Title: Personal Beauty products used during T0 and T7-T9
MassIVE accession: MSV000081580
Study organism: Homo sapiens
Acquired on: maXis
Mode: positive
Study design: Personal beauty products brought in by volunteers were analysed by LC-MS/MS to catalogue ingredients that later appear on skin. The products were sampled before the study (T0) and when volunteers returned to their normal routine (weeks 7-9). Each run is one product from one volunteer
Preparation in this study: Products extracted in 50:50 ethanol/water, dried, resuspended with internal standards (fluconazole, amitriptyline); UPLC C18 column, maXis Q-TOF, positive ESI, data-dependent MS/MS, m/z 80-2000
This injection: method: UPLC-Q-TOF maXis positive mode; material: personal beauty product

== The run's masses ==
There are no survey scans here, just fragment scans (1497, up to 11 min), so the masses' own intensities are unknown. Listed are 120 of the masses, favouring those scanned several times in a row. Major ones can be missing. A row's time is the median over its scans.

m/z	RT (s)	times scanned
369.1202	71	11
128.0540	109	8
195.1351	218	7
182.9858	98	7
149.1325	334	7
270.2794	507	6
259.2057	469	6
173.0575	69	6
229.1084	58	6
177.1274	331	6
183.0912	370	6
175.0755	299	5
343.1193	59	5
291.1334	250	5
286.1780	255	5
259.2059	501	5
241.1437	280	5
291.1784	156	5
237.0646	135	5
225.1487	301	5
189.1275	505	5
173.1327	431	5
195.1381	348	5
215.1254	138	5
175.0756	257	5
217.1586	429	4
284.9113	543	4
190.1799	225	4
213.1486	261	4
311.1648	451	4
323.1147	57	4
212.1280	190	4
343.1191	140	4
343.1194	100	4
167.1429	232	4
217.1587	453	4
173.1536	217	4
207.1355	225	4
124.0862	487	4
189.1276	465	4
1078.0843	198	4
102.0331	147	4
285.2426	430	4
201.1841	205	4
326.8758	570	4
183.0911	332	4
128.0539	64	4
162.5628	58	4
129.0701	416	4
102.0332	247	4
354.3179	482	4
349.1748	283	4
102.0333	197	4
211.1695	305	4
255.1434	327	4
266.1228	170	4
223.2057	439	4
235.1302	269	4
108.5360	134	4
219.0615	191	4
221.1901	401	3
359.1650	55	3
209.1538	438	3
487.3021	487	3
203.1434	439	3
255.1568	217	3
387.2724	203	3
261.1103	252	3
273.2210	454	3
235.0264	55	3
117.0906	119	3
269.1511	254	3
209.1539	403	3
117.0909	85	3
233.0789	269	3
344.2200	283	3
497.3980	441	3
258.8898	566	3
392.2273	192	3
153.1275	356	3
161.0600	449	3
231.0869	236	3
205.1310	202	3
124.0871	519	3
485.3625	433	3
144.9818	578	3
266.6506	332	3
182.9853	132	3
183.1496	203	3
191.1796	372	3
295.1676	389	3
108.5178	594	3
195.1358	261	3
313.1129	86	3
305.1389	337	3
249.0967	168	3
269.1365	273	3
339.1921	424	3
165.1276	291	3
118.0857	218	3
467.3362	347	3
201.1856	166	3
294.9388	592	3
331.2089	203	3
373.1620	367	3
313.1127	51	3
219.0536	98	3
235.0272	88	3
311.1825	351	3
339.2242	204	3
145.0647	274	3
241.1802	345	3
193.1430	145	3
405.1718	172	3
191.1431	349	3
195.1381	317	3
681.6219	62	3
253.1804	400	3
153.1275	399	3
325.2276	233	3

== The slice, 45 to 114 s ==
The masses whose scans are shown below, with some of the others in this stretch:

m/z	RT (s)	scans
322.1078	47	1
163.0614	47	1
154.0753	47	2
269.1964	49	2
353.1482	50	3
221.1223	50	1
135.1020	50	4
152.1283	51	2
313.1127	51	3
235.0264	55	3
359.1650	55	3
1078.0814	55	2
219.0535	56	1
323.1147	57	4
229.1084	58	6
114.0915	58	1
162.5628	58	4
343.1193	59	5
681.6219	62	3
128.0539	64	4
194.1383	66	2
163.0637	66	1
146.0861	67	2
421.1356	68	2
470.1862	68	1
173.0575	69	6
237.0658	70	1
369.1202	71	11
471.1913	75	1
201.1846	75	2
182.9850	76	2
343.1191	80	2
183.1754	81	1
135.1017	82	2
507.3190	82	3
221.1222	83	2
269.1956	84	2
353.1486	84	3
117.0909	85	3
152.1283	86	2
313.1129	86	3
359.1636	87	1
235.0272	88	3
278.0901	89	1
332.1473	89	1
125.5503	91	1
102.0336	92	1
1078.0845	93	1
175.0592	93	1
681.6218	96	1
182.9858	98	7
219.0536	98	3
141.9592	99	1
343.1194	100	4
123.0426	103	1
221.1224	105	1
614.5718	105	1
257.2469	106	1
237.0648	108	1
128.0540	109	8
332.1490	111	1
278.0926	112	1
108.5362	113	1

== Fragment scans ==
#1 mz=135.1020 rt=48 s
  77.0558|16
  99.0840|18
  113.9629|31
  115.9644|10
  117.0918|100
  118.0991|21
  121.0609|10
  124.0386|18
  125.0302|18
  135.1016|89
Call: Likely formula C6H14O3 ([M+H]+, ion C6H15O3+). This scan alone may not settle the call. (p = 0.91).
Peak assignments:
117.0918 C6H13O2+
135.1016 C6H15O3+ precursor
Possible structures for C6H14O3 [M+H]+ (probability):
3-(3-hydroxypropoxy)propan-1-ol, OCCCOCCCO: 0.07
poly(propylene glycol) macromolecule, CC(O)COC(C)CO: 0.04
2-(1-hydroxypropan-2-yloxy)propan-1-ol, CC(CO)OC(C)CO: 0.04
other: 0.85

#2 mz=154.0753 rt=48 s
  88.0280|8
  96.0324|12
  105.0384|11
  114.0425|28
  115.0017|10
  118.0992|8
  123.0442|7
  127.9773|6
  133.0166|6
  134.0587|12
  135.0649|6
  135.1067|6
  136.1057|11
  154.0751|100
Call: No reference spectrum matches. No confident formula. Losses from the precursor: HCl to 118.0992.

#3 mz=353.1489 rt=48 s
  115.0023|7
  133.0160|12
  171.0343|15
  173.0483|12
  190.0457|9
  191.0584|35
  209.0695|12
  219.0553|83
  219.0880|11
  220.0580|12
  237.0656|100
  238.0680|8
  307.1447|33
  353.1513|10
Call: Ion formula probably C20H21N2O4+. (p = 0.71).
Peak assignments:
115.0023 C4H3O4+
209.0695 C13H9N2O+
237.0656 C14H9N2O2+
307.1447 C19H19N2O2+
353.1513 C20H21N2O4+ precursor

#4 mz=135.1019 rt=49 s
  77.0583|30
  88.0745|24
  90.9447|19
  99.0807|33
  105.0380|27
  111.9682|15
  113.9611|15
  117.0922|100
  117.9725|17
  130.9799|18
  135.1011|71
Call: Likely formula C6H14O3 ([M+H]+, ion C6H15O3+). (p = 0.86).
Peak assignments:
77.0583 C3H9O2+
99.0807 C6H11O+
117.0922 C6H13O2+
135.1011 C6H15O3+ precursor
Possible structures for C6H14O3 [M+H]+ (probability):
3-(hydroxymethyl)pentane-2,4-diol, CC(O)C(CO)C(C)O: 0.08
3-methylpentane-1,2,4-triol, CC(O)C(C)C(O)CO: 0.06
3-methylpentane-1,3,4-triol, CC(O)C(C)(O)CCO: 0.05
other: 0.81

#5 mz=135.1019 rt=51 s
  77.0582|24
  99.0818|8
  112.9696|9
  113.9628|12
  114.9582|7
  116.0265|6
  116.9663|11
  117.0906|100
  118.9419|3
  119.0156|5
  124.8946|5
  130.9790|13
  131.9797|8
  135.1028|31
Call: Likely formula C6H14O3 ([M+H]+, ion C6H15O3+). This scan alone may not settle the call. (p = 0.80).
Peak assignments:
99.0818 C6H11O+
117.0906 C6H13O2+
135.1028 C6H15O3+ precursor
Possible structures for C6H14O3 [M+H]+ (probability):
3-(hydroxymethyl)pentane-2,4-diol, CC(O)C(CO)C(C)O: 0.07
3-methylpentane-1,2,4-triol, CC(O)C(C)C(O)CO: 0.04
3-methylpentane-1,3,4-triol, CC(O)C(C)(O)CCO: 0.04
other: 0.85

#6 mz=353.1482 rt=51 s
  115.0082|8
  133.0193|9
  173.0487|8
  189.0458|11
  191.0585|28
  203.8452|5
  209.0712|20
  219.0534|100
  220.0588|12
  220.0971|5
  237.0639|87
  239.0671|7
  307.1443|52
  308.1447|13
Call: Ion formula probably C20H21N2O4+. This scan alone may not settle the call. (p = 0.66).
Peak assignments:
191.0585 C13H7N2+
209.0712 C13H9N2O+
220.0971 C12H14NO3+
237.0639 C14H9N2O2+
307.1443 C19H19N2O2+

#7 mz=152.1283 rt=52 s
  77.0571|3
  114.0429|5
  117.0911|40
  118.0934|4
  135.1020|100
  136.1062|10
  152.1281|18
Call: Likely formula C6H14O3 ([M+NH4]+, ion C6H18NO3+). (p = 0.81).
Peak assignments:
117.0911 C6H13O2+
135.1020 C6H15O3+
152.1281 C6H18NO3+ precursor
Possible structures for C6H14O3 [M+NH4]+ (probability):
1,1'-oxydi-2-propanol, CC(O)COCC(C)O: 0.17
poly(propylene glycol) macromolecule, CC(O)COC(C)CO: 0.12
3-(3-hydroxypropoxy)propan-1-ol, OCCCOCCCO: 0.07
other: 0.64

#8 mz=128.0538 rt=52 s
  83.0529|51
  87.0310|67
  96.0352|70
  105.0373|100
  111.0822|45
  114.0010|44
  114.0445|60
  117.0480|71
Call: Ion formula C6H10NS+; adduct and structure open. This scan alone may not settle the call. Some main peaks are unassigned, so the spectrum may be mixed.

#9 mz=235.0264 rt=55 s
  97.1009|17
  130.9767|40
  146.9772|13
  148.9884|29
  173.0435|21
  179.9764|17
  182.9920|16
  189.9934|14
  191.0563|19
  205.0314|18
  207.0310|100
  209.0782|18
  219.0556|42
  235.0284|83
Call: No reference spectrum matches. No confident formula. Losses from the precursor: CO to 207.0310.

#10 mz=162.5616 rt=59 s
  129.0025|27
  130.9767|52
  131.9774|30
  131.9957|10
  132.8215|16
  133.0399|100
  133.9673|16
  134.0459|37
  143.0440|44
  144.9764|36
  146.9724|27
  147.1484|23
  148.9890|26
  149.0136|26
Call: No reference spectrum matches. No confident formula.

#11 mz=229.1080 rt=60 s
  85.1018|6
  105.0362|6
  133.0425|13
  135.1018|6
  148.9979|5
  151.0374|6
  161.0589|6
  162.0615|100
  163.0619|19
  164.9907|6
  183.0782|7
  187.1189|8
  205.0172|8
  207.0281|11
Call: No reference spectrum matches. No confident formula. By mass alone: 135.1018 C6H15O3+, 85.1018 C6H13+.

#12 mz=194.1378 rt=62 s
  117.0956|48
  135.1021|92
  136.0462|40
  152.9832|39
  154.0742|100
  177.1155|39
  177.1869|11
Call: Ion formula probably C8H20NO4+. This scan alone may not settle the call. Some main peaks are unassigned, so the spectrum may be mixed.

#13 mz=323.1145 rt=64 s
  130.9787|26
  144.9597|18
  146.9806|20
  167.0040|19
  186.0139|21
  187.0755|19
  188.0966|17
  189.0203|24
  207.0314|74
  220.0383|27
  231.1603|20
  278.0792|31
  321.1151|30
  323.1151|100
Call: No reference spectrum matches. No confident formula.

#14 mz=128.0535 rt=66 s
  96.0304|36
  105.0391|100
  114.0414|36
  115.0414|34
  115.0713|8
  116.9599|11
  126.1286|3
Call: Ion formula probably C6H10NS+. This scan alone may not settle the call. Some main peaks are unassigned, so the spectrum may be mixed.

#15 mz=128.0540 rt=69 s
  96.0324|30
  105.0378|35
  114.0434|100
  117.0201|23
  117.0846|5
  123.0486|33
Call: Ion formula probably C6H10NS+. This scan alone may not settle the call. Some main peaks are unassigned, so the spectrum may be mixed.

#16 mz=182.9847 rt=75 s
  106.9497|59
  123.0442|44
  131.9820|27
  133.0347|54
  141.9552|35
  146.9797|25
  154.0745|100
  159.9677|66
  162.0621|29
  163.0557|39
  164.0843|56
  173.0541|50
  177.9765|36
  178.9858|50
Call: Reads as inorganic or metal-containing ion. This scan alone may not settle the call. (p = 0.78)

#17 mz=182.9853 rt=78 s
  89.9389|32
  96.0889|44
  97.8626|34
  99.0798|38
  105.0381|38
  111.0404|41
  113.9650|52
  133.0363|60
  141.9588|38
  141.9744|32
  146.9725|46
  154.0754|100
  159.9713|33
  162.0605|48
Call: Reads as inorganic or metal-containing ion. This scan alone may not settle the call. (p = 0.78)

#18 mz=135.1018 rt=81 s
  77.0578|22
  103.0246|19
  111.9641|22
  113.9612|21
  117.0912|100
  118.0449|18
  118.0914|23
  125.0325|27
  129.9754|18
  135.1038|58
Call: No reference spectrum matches. Ranked ion formulas (unconfirmed): C6H15O3+, score 0.29. Losses from the precursor: H2O to 117.0912.

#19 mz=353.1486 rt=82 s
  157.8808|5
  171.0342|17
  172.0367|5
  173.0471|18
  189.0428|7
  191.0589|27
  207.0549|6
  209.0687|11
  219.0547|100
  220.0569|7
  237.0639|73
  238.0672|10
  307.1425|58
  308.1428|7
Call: Ion formula probably C20H21N2O4+. This scan alone may not settle the call. (p = 0.66).
Peak assignments:
191.0589 C13H7N2+
207.0549 C13H7N2O+
237.0639 C14H9N2O2+
307.1425 C19H19N2O2+

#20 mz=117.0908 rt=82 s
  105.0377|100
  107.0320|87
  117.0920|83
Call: Ion formula probably C6H13O2+. This scan alone may not settle the call. Some main peaks are unassigned, so the spectrum may be mixed.

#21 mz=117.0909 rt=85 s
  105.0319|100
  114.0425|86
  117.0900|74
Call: Ion formula probably C6H13O2+. This scan alone may not settle the call. Some main peaks are unassigned, so the spectrum may be mixed.

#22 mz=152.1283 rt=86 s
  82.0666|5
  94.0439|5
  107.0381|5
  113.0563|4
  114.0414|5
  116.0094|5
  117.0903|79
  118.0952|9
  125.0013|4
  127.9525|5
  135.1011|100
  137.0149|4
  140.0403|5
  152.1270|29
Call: Likely formula C6H14O3 ([M+NH4]+, ion C6H18NO3+). (p = 0.79).
Peak assignments:
117.0903 C6H13O2+
135.1011 C6H15O3+
152.1270 C6H18NO3+ precursor
Possible structures for C6H14O3 [M+NH4]+ (probability):
1,1'-oxydi-2-propanol, CC(O)COCC(C)O: 0.17
poly(propylene glycol) macromolecule, CC(O)COC(C)CO: 0.12
3-(3-hydroxypropoxy)propan-1-ol, OCCCOCCCO: 0.07
other: 0.64

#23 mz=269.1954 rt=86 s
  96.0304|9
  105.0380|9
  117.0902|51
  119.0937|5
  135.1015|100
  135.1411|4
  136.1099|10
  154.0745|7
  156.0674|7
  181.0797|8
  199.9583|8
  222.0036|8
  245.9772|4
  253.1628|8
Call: Ion formula probably C12H29O6+. This ion alone may not settle the call. (p = 0.81).
Peak assignments:
117.0902 C6H13O2+
135.1015 C6H15O3+
253.1628 C11H25O6+

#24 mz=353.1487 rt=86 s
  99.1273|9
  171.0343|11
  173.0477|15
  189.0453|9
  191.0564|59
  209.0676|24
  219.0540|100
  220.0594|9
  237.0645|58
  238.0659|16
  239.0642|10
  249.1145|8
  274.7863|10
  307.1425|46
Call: Ion formula probably C20H21N2O4+. (p = 0.71).
Peak assignments:
237.0645 C14H9N2O2+
307.1425 C19H19N2O2+

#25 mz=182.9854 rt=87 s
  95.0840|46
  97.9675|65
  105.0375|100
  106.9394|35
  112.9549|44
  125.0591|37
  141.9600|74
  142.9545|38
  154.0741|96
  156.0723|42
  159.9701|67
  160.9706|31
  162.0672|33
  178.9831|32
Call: Reads as inorganic or metal-containing ion. This scan alone may not settle the call. (p = 0.78)

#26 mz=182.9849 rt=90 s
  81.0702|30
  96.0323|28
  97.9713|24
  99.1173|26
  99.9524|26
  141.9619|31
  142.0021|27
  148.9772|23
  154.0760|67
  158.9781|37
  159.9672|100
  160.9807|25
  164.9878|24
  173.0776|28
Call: Reads as inorganic or metal-containing ion. This scan alone may not settle the call. (p = 0.78)

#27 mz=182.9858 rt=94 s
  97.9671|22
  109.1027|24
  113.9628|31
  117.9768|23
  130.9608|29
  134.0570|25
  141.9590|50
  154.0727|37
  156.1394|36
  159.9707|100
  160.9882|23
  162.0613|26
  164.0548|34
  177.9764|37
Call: Reads as inorganic or metal-containing ion. This scan alone may not settle the call. (p = 0.78)

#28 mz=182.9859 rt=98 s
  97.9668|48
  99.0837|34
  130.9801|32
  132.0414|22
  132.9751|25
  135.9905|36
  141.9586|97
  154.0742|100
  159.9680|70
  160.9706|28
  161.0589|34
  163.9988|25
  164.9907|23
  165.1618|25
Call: Reads as inorganic or metal-containing ion. This scan alone may not settle the call. (p = 0.78)

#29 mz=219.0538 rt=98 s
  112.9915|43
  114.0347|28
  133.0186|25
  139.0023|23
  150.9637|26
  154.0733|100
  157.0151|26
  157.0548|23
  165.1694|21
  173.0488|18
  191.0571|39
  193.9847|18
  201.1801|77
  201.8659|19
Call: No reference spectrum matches. No confident formula. Losses from the precursor: CH2O2 to 173.0488.

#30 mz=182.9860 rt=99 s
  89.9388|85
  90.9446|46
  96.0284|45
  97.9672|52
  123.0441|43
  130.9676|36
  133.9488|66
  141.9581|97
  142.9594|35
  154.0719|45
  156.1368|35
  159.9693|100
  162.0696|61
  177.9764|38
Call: Reads as inorganic or metal-containing ion. This scan alone may not settle the call. (p = 0.78)

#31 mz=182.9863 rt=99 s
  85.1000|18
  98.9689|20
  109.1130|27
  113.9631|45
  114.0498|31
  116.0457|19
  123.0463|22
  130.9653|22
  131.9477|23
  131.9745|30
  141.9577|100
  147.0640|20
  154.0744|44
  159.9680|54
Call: Reads as inorganic or metal-containing ion. This scan alone may not settle the call. (p = 0.76)

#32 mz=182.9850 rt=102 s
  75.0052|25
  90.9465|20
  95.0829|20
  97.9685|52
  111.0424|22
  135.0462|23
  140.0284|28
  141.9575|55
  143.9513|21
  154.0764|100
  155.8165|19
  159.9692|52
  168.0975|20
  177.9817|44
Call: Reads as inorganic or metal-containing ion. This scan alone may not settle the call. (p = 0.78)

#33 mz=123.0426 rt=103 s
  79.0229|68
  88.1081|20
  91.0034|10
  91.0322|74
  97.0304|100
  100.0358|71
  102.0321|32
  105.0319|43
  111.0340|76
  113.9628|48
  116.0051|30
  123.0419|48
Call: Ion formula probably C5H8NaO2+. This ion alone may not settle the call. Some main peaks are unassigned, so the spectrum may be mixed.

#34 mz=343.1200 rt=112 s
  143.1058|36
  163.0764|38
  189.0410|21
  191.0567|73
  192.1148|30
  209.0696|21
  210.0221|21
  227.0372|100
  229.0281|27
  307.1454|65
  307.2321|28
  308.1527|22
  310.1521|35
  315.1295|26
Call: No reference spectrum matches. Ranked ion formulas (unconfirmed): C19H20ClN2O2+, score 0.31.

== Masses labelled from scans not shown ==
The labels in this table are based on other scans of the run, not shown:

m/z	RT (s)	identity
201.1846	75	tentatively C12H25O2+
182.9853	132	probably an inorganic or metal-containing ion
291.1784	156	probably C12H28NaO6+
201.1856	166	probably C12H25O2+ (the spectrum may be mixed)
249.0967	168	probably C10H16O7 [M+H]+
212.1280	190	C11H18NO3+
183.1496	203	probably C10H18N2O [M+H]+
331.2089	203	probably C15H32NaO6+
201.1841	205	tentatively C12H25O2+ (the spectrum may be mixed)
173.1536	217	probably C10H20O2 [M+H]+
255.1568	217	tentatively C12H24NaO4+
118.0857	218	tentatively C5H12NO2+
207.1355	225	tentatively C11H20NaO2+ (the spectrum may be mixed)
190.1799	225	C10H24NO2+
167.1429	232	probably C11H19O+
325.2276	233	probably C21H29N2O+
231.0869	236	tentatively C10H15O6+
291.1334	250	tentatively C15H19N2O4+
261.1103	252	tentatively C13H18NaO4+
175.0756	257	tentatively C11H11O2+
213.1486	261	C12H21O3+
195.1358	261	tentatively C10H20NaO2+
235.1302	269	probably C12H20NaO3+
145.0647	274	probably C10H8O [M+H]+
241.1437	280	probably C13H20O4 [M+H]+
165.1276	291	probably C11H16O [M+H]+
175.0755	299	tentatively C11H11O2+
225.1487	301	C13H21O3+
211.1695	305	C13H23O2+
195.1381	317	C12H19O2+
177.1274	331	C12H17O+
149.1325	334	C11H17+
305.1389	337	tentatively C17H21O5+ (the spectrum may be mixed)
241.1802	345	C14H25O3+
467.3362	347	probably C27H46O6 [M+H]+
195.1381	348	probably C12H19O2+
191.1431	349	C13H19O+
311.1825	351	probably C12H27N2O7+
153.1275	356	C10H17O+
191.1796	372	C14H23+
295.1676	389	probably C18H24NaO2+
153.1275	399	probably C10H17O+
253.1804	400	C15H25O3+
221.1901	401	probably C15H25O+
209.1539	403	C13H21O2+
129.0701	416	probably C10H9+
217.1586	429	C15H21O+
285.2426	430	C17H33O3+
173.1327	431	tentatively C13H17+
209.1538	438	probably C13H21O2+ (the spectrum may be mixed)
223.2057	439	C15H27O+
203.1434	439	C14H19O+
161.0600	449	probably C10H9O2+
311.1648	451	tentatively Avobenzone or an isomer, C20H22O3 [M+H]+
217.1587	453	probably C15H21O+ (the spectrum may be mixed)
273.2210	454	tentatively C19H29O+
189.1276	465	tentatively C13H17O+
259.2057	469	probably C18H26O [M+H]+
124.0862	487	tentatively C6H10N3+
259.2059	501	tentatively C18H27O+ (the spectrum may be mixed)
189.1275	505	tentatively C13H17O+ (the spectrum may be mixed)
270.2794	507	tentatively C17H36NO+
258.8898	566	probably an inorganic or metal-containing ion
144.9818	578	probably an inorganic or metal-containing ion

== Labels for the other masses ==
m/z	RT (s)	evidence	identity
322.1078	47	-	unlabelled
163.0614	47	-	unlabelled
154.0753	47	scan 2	unlabelled
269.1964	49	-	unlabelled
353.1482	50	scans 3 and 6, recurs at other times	tentatively C20H21N2O4+ (perhaps background, or a peak's tail)
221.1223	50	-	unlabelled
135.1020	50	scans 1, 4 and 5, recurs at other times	probably C6H14O3 [M+H]+ (perhaps background, or a peak's tail)
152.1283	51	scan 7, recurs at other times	probably C6H14O3 [M+NH4]+ (perhaps background, or a peak's tail)
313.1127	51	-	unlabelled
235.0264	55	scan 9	unlabelled
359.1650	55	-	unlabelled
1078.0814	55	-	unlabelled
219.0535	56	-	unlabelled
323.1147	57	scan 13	unlabelled
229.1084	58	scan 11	unlabelled
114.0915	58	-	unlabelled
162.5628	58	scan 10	unlabelled
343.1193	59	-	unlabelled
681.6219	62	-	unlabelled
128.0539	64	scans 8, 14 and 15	probably C6H10NS+ (the spectrum may be mixed)
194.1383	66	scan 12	tentatively C8H20NO4+ (the spectrum may be mixed)
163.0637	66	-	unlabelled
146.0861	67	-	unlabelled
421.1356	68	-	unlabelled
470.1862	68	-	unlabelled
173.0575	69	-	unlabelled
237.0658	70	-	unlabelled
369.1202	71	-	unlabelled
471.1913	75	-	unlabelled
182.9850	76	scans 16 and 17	probably an inorganic or metal-containing ion
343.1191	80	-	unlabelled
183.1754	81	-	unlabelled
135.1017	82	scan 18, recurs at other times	unlabelled (perhaps background, or a peak's tail)
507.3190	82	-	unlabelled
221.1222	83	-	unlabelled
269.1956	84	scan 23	tentatively C12H29O6+
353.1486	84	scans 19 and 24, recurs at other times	tentatively C20H21N2O4+ (perhaps background, or a peak's tail)
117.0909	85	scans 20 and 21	tentatively C6H13O2+ (the spectrum may be mixed)
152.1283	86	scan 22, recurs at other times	probably C6H14O3 [M+NH4]+ (perhaps background, or a peak's tail)
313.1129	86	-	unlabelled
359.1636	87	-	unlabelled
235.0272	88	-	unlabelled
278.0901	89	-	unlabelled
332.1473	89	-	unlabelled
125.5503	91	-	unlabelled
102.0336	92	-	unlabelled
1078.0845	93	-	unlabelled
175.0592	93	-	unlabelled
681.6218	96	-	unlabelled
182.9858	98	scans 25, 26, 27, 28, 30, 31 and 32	probably an inorganic or metal-containing ion
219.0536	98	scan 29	unlabelled
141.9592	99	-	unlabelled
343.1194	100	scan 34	unlabelled
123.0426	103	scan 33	tentatively C5H8NaO2+ (the spectrum may be mixed)
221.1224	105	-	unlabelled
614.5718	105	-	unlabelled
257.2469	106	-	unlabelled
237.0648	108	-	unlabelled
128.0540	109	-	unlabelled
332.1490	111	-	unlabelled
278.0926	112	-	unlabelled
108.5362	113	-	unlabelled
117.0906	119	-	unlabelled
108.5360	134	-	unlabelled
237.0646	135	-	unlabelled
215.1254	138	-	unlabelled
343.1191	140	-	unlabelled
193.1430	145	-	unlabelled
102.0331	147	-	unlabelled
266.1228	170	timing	probably [M+NH4]+ of the molecule that gives 249.0967 (C10H16O7)
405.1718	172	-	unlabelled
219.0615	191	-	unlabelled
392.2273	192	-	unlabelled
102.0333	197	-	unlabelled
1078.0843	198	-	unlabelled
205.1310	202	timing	probably [M+Na]+ of the molecule that gives 183.1496 (C10H18N2O)
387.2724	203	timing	probably [2M+Na]+ of the molecule that gives 183.1496 (C10H18N2O)
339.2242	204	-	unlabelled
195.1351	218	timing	probably [M+Na]+ of the molecule that gives 173.1536 (C10H20O2)
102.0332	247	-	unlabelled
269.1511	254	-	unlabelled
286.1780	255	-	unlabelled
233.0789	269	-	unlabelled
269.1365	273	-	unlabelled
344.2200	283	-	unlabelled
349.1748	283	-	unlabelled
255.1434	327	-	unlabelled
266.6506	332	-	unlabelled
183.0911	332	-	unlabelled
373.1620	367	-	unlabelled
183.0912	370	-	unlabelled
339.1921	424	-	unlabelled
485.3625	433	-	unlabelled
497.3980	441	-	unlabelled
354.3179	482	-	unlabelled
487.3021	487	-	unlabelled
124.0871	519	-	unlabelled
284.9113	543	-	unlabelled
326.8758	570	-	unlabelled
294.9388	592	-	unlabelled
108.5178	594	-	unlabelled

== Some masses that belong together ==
- At 168 s, 2 masses probably come from one molecule, C10H16O7: 249.0967 [M+H]+ and 266.1228 [M+NH4]+.
- At 203 s, 3 masses probably come from one molecule, C10H18N2O: 183.1496 [M+H]+, 205.1310 [M+Na]+ and 387.2724 [2M+Na]+.
- At 217 s, 2 masses probably come from one molecule, C10H20O2: 173.1536 [M+H]+ and 195.1351 [M+Na]+.